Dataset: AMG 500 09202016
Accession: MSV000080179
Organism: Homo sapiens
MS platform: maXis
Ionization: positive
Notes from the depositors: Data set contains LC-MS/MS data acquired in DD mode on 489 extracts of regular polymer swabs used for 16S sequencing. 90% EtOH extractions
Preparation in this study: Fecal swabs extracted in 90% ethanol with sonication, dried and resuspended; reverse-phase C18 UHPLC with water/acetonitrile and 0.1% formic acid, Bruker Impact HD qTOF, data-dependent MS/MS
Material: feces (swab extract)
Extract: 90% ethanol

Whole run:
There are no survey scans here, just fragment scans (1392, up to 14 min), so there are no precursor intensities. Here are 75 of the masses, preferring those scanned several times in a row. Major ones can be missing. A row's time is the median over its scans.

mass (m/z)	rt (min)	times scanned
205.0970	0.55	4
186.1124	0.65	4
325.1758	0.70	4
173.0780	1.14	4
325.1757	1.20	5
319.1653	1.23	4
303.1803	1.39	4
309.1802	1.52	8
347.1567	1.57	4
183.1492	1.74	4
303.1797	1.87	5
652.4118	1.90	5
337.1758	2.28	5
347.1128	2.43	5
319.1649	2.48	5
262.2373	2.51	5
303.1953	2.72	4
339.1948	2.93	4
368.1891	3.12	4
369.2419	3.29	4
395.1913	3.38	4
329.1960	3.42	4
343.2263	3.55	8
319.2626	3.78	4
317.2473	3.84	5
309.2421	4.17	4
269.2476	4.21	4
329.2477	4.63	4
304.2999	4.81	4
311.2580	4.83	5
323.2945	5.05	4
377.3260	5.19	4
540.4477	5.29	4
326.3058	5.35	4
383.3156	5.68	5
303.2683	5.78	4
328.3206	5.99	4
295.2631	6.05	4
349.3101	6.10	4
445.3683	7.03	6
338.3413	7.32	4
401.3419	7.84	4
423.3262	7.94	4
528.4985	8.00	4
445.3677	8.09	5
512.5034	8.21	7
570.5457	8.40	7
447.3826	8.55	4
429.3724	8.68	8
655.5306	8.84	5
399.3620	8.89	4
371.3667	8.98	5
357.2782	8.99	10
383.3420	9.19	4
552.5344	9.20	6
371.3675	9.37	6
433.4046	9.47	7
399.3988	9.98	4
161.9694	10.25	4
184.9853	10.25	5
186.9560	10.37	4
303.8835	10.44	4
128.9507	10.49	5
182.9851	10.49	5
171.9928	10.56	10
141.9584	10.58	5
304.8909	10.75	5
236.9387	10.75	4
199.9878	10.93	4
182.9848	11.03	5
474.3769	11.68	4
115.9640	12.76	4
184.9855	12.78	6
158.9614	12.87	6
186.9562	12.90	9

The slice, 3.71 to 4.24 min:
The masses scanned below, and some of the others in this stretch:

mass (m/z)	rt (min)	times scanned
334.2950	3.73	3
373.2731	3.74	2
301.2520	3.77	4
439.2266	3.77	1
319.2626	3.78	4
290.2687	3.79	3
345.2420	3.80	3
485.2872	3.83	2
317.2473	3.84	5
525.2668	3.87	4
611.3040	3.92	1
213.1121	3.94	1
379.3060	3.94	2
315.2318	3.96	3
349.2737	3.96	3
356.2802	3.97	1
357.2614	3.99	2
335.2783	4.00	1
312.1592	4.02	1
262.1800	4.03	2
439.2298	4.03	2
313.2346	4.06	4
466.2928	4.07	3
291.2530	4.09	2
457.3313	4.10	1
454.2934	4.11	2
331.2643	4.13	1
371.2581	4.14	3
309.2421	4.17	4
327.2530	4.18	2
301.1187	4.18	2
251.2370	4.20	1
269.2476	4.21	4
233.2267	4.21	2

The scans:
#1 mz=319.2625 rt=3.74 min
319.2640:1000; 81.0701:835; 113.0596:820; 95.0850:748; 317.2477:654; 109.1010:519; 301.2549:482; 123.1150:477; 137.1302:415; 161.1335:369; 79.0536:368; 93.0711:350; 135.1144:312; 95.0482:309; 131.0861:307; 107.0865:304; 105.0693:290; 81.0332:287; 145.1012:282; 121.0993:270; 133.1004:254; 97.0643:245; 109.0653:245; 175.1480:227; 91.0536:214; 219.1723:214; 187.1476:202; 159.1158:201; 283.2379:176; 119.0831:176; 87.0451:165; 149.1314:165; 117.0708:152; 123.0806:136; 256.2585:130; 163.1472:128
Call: Fragments: 113.0596 C6H9O2+, 81.0701 C6H9+. Ion formula C21H35O2+; adduct and structure open.

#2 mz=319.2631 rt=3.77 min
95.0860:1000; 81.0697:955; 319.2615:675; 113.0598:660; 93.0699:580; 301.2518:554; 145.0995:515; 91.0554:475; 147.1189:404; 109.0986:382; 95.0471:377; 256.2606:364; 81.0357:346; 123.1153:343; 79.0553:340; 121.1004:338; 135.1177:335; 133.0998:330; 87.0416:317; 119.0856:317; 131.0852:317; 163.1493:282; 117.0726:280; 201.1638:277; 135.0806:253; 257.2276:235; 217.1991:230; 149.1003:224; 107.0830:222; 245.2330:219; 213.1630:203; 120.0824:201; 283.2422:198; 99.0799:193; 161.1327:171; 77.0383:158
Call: Mass differences fit H2O to 301.2518, 2 H2O to 283.2422. By mass alone: 121.1004 C9H13+, 113.0598 C6H9O2+, 95.0860 C7H11+, 93.0699 C7H9+, 81.0697 C6H9+. Ranked ion formulas (unconfirmed): C21H35O2+ 0.90. The first would be C21H34O2 as [M+H]+. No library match.

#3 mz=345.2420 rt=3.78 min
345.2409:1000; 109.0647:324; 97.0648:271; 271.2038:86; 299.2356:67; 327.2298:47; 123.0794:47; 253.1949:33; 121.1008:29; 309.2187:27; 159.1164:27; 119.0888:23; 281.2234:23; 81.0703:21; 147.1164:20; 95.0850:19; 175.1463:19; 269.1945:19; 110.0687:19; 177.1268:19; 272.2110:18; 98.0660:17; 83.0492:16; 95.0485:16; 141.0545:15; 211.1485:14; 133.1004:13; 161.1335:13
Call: Mass differences fit CH2O2 to 299.2356. Peaks explained: 299.2356 C21H31O+, 123.0794 C8H11O+, 109.0647 C7H9O+, 97.0648 C6H9O+. Tentatively 3-oxo-23,24-bisnor-4-cholenoate, CC(C(=O)O)C1CCC2C3CCC4=CC(=O)CCC4(C)C3CCC12C (C22H32O3, [M+H]+).
Candidates for C22H32O3 [M+H]+, with the chance of each:
3-oxo-23,24-bisnor-4-cholenoate, CC(C(=O)O)C1CCC2C3CCC4=CC(=O)CCC4(C)C3CCC12C (56%)
CC(O)(C=O)C1CCC2C3CCC4=CC(=O)CCC4(C)C3CCC21C (6%)
Testosterone propionate, CCC(=O)OC1CCC2C3CC=C4CC(=O)CCC4(C)C3CCC12C (4%)
not listed (34%)

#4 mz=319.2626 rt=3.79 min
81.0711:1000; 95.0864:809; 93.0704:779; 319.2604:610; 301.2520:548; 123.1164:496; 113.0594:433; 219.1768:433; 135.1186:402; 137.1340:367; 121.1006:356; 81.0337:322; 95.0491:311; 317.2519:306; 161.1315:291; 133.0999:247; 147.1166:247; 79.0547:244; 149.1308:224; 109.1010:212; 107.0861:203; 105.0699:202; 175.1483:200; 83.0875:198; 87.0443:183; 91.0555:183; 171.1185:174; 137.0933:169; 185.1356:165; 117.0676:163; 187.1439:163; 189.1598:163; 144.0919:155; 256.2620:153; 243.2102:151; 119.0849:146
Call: Mass differences fit H2O to 301.2520. By mass alone: 123.1164 C9H15+, 121.1006 C9H13+, 113.0594 C6H9O2+, 93.0704 C7H9+, 81.0337 C5H5O+. No confident formula. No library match.

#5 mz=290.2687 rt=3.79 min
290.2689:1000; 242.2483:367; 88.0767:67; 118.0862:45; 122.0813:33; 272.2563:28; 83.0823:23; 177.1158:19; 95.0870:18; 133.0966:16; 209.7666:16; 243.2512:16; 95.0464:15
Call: Ion formula C16H36NO3+; adduct and structure open. This scan alone may not settle the call.

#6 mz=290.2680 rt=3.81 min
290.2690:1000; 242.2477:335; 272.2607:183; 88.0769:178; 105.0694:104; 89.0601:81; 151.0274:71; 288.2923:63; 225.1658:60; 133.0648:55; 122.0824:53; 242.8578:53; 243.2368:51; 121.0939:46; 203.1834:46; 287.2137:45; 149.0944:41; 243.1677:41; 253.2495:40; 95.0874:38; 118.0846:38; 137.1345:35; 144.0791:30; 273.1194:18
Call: Ion formula C16H36NO3+; adduct and structure open. This scan alone may not settle the call.

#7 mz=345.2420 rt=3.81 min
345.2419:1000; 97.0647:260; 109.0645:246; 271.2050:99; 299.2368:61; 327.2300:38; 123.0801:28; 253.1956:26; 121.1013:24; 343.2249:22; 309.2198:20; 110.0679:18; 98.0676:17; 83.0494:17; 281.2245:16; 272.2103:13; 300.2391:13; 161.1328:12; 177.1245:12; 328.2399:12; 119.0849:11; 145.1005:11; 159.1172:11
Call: Mass differences fit CH2O2 to 299.2368. Tentatively 3-oxo-23,24-bisnor-4-cholenoate, CC(C(=O)O)C1CCC2C3CCC4=CC(=O)CCC4(C)C3CCC12C (C22H32O3, [M+H]+). Class: Steroids and steroid derivatives.
Candidates for C22H32O3 [M+H]+, with the chance of each:
3-oxo-23,24-bisnor-4-cholenoate, CC(C(=O)O)C1CCC2C3CCC4=CC(=O)CCC4(C)C3CCC12C (57%)
CC(O)(C=O)C1CCC2C3CCC4=CC(=O)CCC4(C)C3CCC21C (6%)
Testosterone propionate, CCC(=O)OC1CCC2C3CC=C4CC(=O)CCC4(C)C3CCC12C (4%)
not listed (33%)

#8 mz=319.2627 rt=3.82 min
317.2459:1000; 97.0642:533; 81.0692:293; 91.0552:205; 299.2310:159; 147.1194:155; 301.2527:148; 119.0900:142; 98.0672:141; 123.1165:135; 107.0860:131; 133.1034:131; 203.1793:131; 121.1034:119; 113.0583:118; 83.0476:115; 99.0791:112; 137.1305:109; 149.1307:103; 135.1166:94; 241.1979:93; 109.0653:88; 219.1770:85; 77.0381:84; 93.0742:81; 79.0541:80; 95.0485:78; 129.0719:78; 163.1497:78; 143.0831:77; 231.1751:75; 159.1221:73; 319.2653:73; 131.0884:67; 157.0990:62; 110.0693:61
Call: Mass differences fit H2O to 301.2527. Ion formula C21H35O2+; adduct and structure open.

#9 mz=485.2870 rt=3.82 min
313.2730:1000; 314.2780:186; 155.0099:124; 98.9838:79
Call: Fragments: 313.2730 C19H37O3+, 155.0099 C3H8O5P+. C22H45O9P, seen as [M+H]+: LPG 16:0.

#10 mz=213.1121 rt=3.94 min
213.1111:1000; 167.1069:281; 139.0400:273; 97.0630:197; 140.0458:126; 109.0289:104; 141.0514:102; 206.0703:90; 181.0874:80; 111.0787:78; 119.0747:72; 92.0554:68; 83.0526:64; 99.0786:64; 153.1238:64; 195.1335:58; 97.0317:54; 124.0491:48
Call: Mass differences fit CH2O2 to 167.1069. Peaks explained: 167.1069 C10H15O2+, 109.0289 C6H5O2+. Best ion formula, uncertain: C11H17O4+.

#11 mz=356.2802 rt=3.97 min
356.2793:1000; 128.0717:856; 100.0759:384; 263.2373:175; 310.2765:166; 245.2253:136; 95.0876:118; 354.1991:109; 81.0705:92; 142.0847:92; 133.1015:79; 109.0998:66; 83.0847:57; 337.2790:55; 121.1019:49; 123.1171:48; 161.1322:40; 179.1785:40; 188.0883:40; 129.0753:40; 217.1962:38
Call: Best ion formula, uncertain: C20H38NO4+. This scan alone may not settle the call.

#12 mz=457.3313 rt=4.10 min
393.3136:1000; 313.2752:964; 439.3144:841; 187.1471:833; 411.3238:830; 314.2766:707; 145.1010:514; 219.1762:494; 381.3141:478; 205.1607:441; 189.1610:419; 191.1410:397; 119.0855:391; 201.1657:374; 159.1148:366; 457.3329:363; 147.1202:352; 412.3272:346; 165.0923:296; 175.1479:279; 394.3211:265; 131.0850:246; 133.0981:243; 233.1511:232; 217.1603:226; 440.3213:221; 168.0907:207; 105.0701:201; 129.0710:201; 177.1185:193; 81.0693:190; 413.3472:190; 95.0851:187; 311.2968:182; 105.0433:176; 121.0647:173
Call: Assigned product ions: 411.3238 C28H43O2+, 393.3136 C28H41O+, 187.1471 C14H19+, 145.1010 C11H13+. Ion formula C29H45O4+; adduct and structure open.

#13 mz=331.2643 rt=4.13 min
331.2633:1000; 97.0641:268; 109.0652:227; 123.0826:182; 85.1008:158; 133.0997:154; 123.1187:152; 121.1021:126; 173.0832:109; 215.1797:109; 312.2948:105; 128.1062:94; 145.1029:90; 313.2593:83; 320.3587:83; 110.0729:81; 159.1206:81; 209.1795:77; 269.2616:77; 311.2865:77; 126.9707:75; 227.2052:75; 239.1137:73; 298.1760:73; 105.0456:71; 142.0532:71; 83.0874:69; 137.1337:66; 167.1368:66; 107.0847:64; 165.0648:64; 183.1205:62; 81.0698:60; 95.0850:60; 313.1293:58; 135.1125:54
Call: By mass alone: 109.0652 C7H9O+, 95.0850 C7H11+, 85.1008 C6H13+, 81.0698 C6H9+. No confident formula. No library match.

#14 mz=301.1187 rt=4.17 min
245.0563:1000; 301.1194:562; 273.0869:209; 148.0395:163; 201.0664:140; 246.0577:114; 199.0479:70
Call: Mass differences fit C2H4 to 273.0869, C4H8 to 245.0563. Assigned ions: 273.0869 C14H13N2O4+, 245.0563 C12H9N2O4+, 201.0664 C11H9N2O2+, 148.0395 C8H6NO2+. Best ion formula, uncertain: C16H17N2O4+.
Candidates for C16H16N2O4 [M+H]+, with the chance of each:
CCOC(=O)c1ccnc(-c2cc(C(=O)OCC)ccn2)c1 (31%)
CCOC(=O)c1ccc(-c2ccc(C(=O)OCC)cn2)nc1 (23%)
not listed (46%)

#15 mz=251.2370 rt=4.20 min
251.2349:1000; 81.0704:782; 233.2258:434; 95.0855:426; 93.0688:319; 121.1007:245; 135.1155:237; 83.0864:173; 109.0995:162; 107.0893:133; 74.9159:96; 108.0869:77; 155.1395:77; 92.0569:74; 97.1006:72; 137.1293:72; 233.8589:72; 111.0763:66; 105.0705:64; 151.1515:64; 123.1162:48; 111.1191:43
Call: Mass differences fit H2O to 233.2258. By mass alone: 123.1162 C9H15+, 121.1007 C9H13+, 97.1006 C7H13+, 95.0855 C7H11+, 81.0704 C6H9+. Ranked ion formulas (unconfirmed): C17H31O+ 0.91. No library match.

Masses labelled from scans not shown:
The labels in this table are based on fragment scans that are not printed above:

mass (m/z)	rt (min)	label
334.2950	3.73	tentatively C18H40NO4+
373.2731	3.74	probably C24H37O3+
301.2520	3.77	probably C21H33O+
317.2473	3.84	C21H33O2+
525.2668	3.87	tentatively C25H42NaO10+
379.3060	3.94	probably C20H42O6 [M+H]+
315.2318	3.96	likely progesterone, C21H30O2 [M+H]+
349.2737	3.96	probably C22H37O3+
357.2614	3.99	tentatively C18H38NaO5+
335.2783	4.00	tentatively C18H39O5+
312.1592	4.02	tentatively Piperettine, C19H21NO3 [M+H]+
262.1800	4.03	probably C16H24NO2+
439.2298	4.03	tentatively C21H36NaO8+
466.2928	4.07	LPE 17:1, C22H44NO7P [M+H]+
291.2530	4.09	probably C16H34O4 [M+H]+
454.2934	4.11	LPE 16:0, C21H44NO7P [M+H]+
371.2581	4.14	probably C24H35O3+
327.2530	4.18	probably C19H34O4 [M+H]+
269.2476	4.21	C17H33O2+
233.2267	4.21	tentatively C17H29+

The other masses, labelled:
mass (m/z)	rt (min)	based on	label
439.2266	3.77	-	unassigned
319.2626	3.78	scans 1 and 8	C21H35O2+
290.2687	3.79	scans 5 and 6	probably C16H36NO3+
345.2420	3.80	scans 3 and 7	tentatively 3-oxo-23,24-bisnor-4-cholenoate, C22H32O3 [M+H]+
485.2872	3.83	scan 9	putatively LPG 16:0, C22H45O9P [M+H]+
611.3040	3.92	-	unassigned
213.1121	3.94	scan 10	tentatively C11H17O4+
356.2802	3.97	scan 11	tentatively C20H38NO4+
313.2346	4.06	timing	probably [M+Na]+ of the molecule that gives 291.2530 (C16H34O4)
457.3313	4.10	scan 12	probably C29H45O4+
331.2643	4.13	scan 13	unassigned
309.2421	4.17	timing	probably [M+H-H2O]+ of the molecule that gives 327.2530 (C19H34O4)
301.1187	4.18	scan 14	tentatively C16H17N2O4+
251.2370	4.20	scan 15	unassigned

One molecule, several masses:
- At 4.09 min, 2 masses probably come from one molecule, C16H34O4: 291.2530 [M+H]+ and 313.2346 [M+Na]+.
- At 4.18 min, 2 masses probably come from one molecule, C19H34O4: 327.2530 [M+H]+ and 309.2421 [M+H-H2O]+.